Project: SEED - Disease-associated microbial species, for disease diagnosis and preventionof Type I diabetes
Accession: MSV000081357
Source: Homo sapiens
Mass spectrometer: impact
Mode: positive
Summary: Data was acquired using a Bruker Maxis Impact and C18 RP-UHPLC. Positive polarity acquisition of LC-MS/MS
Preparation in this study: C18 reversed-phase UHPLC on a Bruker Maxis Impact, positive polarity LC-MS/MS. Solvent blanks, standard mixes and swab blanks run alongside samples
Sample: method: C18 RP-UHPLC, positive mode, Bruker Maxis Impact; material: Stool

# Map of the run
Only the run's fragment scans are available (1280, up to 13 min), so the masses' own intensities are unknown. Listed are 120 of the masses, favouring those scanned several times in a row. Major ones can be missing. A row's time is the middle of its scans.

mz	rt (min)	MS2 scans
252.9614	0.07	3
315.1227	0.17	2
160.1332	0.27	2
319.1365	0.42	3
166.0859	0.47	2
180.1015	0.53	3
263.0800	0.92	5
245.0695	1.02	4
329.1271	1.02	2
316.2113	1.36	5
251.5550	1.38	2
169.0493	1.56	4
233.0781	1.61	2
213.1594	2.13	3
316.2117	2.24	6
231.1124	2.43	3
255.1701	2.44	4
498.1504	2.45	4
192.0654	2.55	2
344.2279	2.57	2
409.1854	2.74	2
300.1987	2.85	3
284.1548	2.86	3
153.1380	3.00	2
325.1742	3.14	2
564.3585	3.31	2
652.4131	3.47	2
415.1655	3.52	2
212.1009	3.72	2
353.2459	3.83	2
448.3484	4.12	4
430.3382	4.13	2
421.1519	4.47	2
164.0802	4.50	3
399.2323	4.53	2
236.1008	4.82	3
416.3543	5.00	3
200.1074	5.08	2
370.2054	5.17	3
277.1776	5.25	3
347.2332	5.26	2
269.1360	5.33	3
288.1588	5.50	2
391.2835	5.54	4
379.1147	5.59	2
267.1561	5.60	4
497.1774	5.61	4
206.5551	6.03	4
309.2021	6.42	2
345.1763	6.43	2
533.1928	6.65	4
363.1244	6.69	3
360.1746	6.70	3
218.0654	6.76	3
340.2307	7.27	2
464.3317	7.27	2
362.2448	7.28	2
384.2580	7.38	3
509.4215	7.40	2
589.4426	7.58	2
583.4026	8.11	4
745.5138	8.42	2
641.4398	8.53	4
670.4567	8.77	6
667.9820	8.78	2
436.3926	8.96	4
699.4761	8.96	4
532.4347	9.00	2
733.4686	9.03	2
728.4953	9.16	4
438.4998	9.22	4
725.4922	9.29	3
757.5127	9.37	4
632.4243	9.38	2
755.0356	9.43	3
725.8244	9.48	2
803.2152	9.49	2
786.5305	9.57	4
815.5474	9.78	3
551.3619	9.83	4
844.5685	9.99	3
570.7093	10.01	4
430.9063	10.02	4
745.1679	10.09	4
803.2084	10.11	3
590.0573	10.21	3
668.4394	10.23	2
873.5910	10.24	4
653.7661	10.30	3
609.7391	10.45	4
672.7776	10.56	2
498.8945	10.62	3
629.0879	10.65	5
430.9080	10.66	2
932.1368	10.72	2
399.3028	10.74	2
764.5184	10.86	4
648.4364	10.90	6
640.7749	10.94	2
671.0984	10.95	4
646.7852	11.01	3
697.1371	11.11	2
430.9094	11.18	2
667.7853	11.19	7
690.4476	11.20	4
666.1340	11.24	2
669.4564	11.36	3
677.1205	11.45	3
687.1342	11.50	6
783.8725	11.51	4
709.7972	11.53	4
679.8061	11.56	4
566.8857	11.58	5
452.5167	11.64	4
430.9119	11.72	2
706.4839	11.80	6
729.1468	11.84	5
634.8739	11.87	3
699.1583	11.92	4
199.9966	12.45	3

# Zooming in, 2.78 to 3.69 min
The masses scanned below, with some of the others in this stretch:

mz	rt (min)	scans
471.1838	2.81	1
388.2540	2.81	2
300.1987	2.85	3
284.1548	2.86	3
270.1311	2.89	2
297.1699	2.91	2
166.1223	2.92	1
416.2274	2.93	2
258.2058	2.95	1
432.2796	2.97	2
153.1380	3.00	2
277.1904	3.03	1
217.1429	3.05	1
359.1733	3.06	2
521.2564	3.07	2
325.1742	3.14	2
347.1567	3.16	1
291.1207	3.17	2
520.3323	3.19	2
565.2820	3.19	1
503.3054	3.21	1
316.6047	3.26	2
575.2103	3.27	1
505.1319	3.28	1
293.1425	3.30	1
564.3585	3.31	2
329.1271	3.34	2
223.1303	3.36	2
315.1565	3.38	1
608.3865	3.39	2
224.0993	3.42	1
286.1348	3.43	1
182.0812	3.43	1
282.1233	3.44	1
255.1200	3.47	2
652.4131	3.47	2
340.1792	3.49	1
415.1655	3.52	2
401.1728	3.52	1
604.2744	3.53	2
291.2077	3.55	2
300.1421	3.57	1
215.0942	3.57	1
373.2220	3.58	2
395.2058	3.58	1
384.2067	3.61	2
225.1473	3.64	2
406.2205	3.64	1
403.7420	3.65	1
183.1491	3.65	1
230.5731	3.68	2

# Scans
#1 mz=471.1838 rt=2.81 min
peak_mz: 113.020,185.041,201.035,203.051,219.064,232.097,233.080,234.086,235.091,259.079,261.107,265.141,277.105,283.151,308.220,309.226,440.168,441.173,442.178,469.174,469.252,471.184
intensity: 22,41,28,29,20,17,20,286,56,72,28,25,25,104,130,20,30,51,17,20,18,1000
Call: Ion C20H32NaO11+, likely [M+Na]+ of C20H32O11; structure open. A better scan would help confirm this. Confidence 0.86.
Chance of each structure for C20H32O11 [M+Na]+: COc1cc(CCCO)cc(OC)c1OC(CO)COC1OC(CO)C(O)C(O)C1O (in silico), p=10% | COc1cc(OC(CO)COC2OC(CO)C(O)C(O)C2O)c(OC)cc1CCCO, p=3% | other, p=87%
Annotated peaks: 471.184: C20H32NaO11+ precursor | 441.173: C19H30NaO10+ (CH2O lost) | 277.105: C13H18NaO5+ (C7H14O6 lost) | 261.107: C13H18NaO4+ | 201.035: C6H10NaO6+ | 185.041: C6H10NaO5+ | 113.020: C3H6NaO3+

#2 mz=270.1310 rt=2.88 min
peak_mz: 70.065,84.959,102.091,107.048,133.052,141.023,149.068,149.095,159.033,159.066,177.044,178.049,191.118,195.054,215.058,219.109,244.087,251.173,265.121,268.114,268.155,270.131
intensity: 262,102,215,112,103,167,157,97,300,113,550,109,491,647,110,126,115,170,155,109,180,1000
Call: Best ion formula, uncertain: C13H20NO5+. A better scan would help confirm this.

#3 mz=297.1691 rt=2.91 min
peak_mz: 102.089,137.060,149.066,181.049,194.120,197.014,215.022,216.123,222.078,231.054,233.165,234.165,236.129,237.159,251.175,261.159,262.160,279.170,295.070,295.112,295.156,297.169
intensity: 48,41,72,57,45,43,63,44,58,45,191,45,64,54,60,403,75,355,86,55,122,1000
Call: Formula: undetermined. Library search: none.

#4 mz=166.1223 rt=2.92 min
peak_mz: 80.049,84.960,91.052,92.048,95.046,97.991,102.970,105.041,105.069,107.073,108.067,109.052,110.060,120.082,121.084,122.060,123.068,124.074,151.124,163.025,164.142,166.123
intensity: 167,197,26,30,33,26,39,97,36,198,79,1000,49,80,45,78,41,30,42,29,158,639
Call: Composition C10H16NO+; not identified further. Confidence 0.99.
Annotated peaks: 166.123: C10H16NO+ precursor | 122.060: C7H8NO+ (C3H8 lost) | 120.082: C8H10N+ (C2H6O lost) | 110.060: C6H8NO+ (C4H8 lost) | 80.049: C5H6N+ (C5H10O lost)

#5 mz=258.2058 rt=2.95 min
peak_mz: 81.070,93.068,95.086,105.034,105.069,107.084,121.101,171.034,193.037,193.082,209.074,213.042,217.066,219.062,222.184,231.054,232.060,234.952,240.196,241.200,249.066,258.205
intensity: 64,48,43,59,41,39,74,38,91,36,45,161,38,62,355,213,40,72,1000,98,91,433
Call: Ion C14H28NO3+, likely [M+H]+ of C14H27NO3; structure open. Confidence 0.79.
Annotated peaks: 258.205: C14H28NO3+ precursor | 240.196: C14H26NO2+ (H2O lost) | 222.184: C14H24NO+ (2 H2O lost) | 121.101: C9H13+ | 105.069: C8H9+ | 105.034: C7H5O+ | 95.086: C7H11+ (C7H17NO3 lost) | 93.068: C7H9+ | 81.070: C6H9+ (C8H19NO3 lost)

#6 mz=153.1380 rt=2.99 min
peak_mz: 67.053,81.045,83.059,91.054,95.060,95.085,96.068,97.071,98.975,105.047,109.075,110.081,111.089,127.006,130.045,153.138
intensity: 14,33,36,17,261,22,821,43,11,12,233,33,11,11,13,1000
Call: Composition C9H17N2+; not identified further. Confidence 1.00. Class: Azoles.
Annotated peaks: 153.138: C9H17N2+ precursor | 109.075: C6H9N2+ (C3H8 lost) | 95.060: C5H7N2+ (C4H10 lost) | 83.059: C4H7N2+ (C5H10 lost)

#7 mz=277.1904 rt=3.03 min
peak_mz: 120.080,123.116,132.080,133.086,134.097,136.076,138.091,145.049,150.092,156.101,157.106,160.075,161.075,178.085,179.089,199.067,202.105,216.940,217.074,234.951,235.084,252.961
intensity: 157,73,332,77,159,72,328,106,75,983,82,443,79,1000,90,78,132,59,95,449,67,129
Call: Formula: undetermined. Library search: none.

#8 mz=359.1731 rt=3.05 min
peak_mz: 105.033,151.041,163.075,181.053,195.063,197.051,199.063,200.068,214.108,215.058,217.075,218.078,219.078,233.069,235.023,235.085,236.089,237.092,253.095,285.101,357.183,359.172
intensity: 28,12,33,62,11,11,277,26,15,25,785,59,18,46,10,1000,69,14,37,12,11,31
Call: Candidate ion formulas, none certain: C18H23N4O4+ 0.13. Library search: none.

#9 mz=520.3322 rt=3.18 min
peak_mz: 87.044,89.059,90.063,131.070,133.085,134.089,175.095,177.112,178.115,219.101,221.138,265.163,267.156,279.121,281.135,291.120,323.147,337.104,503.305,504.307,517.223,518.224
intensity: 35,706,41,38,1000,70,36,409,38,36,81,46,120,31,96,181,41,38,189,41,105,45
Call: C22H46O12, [M+NH4]+: undecaethylene glycol or an isomer (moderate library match). OCCOCCOCCOCCOCCOCCOCCOCCOCCOCCOCCO.
Annotated peaks: 503.305: C22H47O12+ (NH3 lost) | 221.138: C10H21O5+ | 177.112: C8H17O4+ | 175.095: C8H15O4+ | 133.085: C6H13O3+ | 131.070: C6H11O3+ | 89.059: C4H9O2+ | 87.044: C4H7O2+

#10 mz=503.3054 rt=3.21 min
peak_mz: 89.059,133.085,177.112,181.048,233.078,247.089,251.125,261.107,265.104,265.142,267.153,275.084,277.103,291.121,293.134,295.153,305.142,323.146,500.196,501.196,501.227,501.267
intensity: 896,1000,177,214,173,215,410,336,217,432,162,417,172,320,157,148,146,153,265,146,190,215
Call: Appears at about the same time as scan 9, and the two masses fit one molecule, C22H46O12, as [M+NH4]+ there and [M+H]+ here. [M+H]+ of C22H46O12, probably undecaethylene glycol, OCCOCCOCCOCCOCCOCCOCCOCCOCCOCCOCCO. Confidence 0.82.
Chance of each structure for C22H46O12 [M+H]+: undecaethylene glycol, OCCOCCOCCOCCOCCOCCOCCOCCOCCOCCOCCO, p=82% | other, p=18%
Annotated peaks: 265.142: C15H21O4+ | 265.104: C14H17O5+ | 251.125: C14H19O4+ | 233.078: C13H13O4+ | 181.048: C9H9O4+ | 177.112: C8H17O4+ (piece *CCOCCOCCOCCO) | 133.085: C6H13O3+ (piece *CCOCCOCCO) | 89.059: C4H9O2+ (piece *CCOCCO)

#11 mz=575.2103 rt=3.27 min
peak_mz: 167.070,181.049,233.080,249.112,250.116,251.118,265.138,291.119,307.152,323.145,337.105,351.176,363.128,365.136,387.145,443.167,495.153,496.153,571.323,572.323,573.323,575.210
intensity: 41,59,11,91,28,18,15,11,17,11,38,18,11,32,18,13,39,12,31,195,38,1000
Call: Composition C27H36NaO12+; not identified further. Confidence 0.97.
Annotated peaks: 575.210: C27H36NaO12+ precursor | 495.153: C23H27O12+ (C4H9Na lost) | 443.167: C22H28NaO8+ (C5H8O4 lost) | 365.136: C20H22NaO5+ | 337.105: C18H18NaO5+ | 265.138: C13H22NaO4+ | 181.049: C9H9O4+ | 167.070: C9H11O3+

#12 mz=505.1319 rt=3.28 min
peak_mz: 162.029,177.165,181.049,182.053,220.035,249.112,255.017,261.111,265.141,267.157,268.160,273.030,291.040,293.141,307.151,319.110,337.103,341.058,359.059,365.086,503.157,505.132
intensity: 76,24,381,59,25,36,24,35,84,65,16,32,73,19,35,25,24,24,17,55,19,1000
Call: Best ion formula, uncertain: C22H26NaO12+. Confidence 0.72.
Chance of each structure for C22H26O12 [M+Na]+: 4-Hydroxy-2-methoxyphenol 1-O-(6-O-syringoyl)glucoside, COc1cc(O)ccc1OC1OC(COC(=O)c2cc(OC)c(O)c(OC)c2)C(O)C(O)C1O, p=11% | COc1cc(OC2OC(COC(=O)c3cc(OC)c(O)c(OC)c3)C(O)C(O)C2O)ccc1O, p=10% | other, p=79%
Annotated peaks: 505.132: C22H26NaO12+ precursor | 293.141: C16H21O5+ | 181.049: C9H9O4+ | 177.165: C13H21+

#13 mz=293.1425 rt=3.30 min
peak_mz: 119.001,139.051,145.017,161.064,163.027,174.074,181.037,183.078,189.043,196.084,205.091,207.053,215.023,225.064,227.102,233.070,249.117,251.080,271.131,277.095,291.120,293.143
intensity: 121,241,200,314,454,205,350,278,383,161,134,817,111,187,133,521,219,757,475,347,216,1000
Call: Likely calcium adduct ion: CaC15H25O3+. Confidence 0.55.

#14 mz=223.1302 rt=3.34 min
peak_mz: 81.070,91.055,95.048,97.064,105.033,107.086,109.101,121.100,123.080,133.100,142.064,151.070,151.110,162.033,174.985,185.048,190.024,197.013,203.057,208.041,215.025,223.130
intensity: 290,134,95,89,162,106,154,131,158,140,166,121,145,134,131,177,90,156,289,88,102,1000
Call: Best ion formula, uncertain: C11H20NaO3+.

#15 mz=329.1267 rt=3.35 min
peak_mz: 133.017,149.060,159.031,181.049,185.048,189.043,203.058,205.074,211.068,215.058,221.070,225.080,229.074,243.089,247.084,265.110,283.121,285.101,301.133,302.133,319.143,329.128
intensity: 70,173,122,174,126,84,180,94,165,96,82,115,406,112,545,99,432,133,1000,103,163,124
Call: Mass differences fit CO to 301.133, CH2O2 to 283.121, C6H12O6 to 149.060. Candidate ion formulas, none certain: C13H21N4O4S+ 0.09. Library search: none.

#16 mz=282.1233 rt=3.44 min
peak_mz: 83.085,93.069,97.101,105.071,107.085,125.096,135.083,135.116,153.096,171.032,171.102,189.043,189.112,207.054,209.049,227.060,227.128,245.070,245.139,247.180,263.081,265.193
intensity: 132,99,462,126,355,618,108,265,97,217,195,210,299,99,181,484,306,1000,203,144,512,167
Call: Low-mass fragments fit 97.101 C7H13+, 83.085 C6H11+. Candidate ion formulas, none certain: C16H16N3O2+ 0.48. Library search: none.

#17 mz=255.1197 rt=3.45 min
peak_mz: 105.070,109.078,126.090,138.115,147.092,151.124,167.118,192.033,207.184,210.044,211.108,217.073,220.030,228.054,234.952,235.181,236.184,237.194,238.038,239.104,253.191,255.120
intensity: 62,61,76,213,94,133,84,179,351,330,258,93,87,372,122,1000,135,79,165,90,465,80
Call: Formula: undetermined. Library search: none.

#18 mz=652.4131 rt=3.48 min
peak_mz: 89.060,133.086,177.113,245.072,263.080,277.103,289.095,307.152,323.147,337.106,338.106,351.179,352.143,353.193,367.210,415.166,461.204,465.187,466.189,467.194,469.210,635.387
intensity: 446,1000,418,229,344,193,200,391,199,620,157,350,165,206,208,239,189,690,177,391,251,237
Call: Best ion formula, uncertain: C28H62NO15+. Confidence 0.76.
Annotated peaks: 635.387: C28H59O15+ (NH3 lost) | 467.194: C16H35O15+ (C12H27N lost) | 353.193: C19H29O6+ | 351.179: C19H27O6+ | 323.147: C17H23O6+ | 307.152: C17H23O5+ | 177.113: C8H17O4+ | 133.086: C6H13O3+ | 89.060: C4H9O2+

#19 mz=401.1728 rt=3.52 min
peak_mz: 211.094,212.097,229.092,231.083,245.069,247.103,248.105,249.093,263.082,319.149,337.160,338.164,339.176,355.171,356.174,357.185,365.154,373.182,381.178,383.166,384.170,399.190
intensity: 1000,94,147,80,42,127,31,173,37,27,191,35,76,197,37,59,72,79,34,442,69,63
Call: Candidate ion formulas, none certain: C18H29N2O6S+ 0.12. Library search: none.

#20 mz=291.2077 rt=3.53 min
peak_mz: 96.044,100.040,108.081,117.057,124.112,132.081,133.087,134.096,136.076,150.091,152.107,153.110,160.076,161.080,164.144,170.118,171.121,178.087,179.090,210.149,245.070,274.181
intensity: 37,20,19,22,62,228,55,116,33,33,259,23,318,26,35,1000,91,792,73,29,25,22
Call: Best ion formula, uncertain: C17H27N2O2+. A better scan would help confirm this. Confidence 0.75.
Annotated peaks: 178.087: C10H12NO2+ (C7H15N lost) | 170.118: C9H16NO2+ (C8H11N lost) | 160.076: C10H10NO+ (C7H17NO lost) | 152.107: C9H14NO+ (C8H13NO lost) | 134.096: C9H12N+ (C8H15NO2 lost) | 132.081: C9H10N+ (C8H17NO2 lost) | 124.112: C8H14N+ (C9H13NO2 lost)

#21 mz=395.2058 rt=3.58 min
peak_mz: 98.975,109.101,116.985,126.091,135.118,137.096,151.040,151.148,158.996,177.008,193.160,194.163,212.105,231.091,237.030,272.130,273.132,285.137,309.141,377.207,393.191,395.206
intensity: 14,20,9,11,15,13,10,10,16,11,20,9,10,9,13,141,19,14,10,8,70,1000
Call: Composition C19H32NaO7+; not identified further. This ion alone may not settle the call.

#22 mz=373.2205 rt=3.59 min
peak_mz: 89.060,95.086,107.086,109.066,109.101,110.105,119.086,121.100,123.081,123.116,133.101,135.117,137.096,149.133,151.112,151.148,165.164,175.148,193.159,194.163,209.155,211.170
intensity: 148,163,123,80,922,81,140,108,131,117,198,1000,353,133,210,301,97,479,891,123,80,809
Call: Ion C19H33O7+, likely [M+H]+ of C19H32O7; structure open. Confidence 0.97. Class: Fatty Acyls.
Chance of each structure for C19H32O7 [M+H]+: CC1=CC(=O)CC(C)(C)C1CCC(C)OC1OC(CO)C(O)C(O)C1O, p=12% | other, p=88%
Annotated peaks: 211.170: C13H23O2+ (C6H10O5 lost) | 209.155: C13H21O2+ (C6H12O5 lost) | 193.159: C13H21O+ (C6H12O6 lost) | 175.148: C13H19+ (C6H14O7 lost) | 165.164: C12H21+ | 151.148: C11H19+ | 151.112: C10H15O+ | 149.133: C11H17+ | 137.096: C9H13O+ | 135.117: C10H15+ | 133.101: C10H13+ | 123.116: C9H15+ | 123.081: C8H11O+ | 121.100: C9H13+ | 119.086: C9H11+ | 109.101: C8H13+ | 109.066: C7H9O+ | 107.086: C8H11+ | 95.086: C7H11+ | 89.060: C4H9O2+

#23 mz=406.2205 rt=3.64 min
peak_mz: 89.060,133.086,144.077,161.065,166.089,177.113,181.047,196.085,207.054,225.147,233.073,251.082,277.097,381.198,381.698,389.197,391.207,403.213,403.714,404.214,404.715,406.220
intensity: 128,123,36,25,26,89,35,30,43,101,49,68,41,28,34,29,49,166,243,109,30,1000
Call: Best ion formula, uncertain: C22H32NO6+. This spectrum alone may not be enough to confirm it.

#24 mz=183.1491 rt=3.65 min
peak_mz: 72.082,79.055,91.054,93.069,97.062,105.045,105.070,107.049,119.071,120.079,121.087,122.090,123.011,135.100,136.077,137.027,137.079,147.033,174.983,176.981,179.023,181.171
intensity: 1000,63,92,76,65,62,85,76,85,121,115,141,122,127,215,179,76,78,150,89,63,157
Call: Ion C10H19N2O+, likely [M+H]+ of C10H18N2O; structure open. A better scan would help confirm this. Confidence 0.79.
Annotated peaks: 120.079: C8H10N+ | 105.070: C8H9+ | 93.069: C7H9+ (C3H10N2O lost) | 91.054: C7H7+ | 79.055: C6H7+ (C4H12N2O lost) | 72.082: C4H10N+ (C6H9NO lost)

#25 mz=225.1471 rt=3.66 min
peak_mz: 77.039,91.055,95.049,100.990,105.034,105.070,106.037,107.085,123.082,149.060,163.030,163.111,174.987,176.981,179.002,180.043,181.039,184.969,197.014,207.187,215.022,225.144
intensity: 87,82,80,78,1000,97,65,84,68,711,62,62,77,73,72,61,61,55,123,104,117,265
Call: Best ion formula, uncertain: C13H21O3+. A better scan would help confirm this.

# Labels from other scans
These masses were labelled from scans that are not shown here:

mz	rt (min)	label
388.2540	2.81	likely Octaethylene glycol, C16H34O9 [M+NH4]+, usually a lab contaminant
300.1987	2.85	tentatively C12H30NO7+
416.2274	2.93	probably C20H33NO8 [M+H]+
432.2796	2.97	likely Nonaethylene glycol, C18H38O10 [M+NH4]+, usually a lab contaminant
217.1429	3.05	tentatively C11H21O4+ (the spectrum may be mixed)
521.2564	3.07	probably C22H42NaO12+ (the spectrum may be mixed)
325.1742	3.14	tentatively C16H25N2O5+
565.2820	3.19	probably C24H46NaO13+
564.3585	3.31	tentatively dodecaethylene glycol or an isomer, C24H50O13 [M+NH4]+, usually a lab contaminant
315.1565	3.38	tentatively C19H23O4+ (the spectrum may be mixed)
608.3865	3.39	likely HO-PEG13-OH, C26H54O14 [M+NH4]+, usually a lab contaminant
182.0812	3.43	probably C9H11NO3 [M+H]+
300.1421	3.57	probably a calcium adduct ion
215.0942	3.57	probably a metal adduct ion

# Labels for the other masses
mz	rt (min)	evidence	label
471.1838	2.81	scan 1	probably C20H32O11 [M+Na]+
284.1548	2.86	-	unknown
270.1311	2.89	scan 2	tentatively C13H20NO5+
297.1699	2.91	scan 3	unknown
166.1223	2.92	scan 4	C10H16NO+
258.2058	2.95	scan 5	probably C14H27NO3 [M+H]+
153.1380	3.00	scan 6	C9H17N2+
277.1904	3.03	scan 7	unknown
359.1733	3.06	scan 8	unknown
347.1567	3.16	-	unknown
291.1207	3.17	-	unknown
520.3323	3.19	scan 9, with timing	probably [M+NH4]+ of the molecule that gives 503.3054 (likely undecaethylene glycol), usually a lab contaminant
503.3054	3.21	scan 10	likely undecaethylene glycol, C22H46O12 [M+H]+, usually a lab contaminant
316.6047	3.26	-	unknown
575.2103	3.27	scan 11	C27H36NaO12+
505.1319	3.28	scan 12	tentatively C22H26NaO12+
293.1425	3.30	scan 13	probably a calcium adduct ion
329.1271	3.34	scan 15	unknown
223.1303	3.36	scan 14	tentatively C11H20NaO3+
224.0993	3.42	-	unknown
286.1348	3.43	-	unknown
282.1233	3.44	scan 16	unknown
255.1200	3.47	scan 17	unknown
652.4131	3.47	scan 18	tentatively C28H62NO15+
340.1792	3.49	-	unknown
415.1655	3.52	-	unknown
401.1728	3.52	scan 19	unknown
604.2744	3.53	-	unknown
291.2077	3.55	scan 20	tentatively C17H27N2O2+
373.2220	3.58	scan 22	probably C19H32O7 [M+H]+
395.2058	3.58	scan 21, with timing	probably [M+Na]+ of the molecule that gives 373.2220 (C19H32O7)
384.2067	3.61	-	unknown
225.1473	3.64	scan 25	tentatively C13H21O3+
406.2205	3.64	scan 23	tentatively C22H32NO6+
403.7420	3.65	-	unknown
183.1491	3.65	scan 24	probably C10H18N2O [M+H]+
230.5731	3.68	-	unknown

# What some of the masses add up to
- At 3.21 min, 2 masses probably come from one molecule, likely undecaethylene glycol (C22H46O12), usually a lab contaminant: 503.3054 [M+H]+ and 520.3323 [M+NH4]+.
- At 3.58 min, 2 masses probably come from one molecule, C19H32O7: 373.2220 [M+H]+ and 395.2058 [M+Na]+.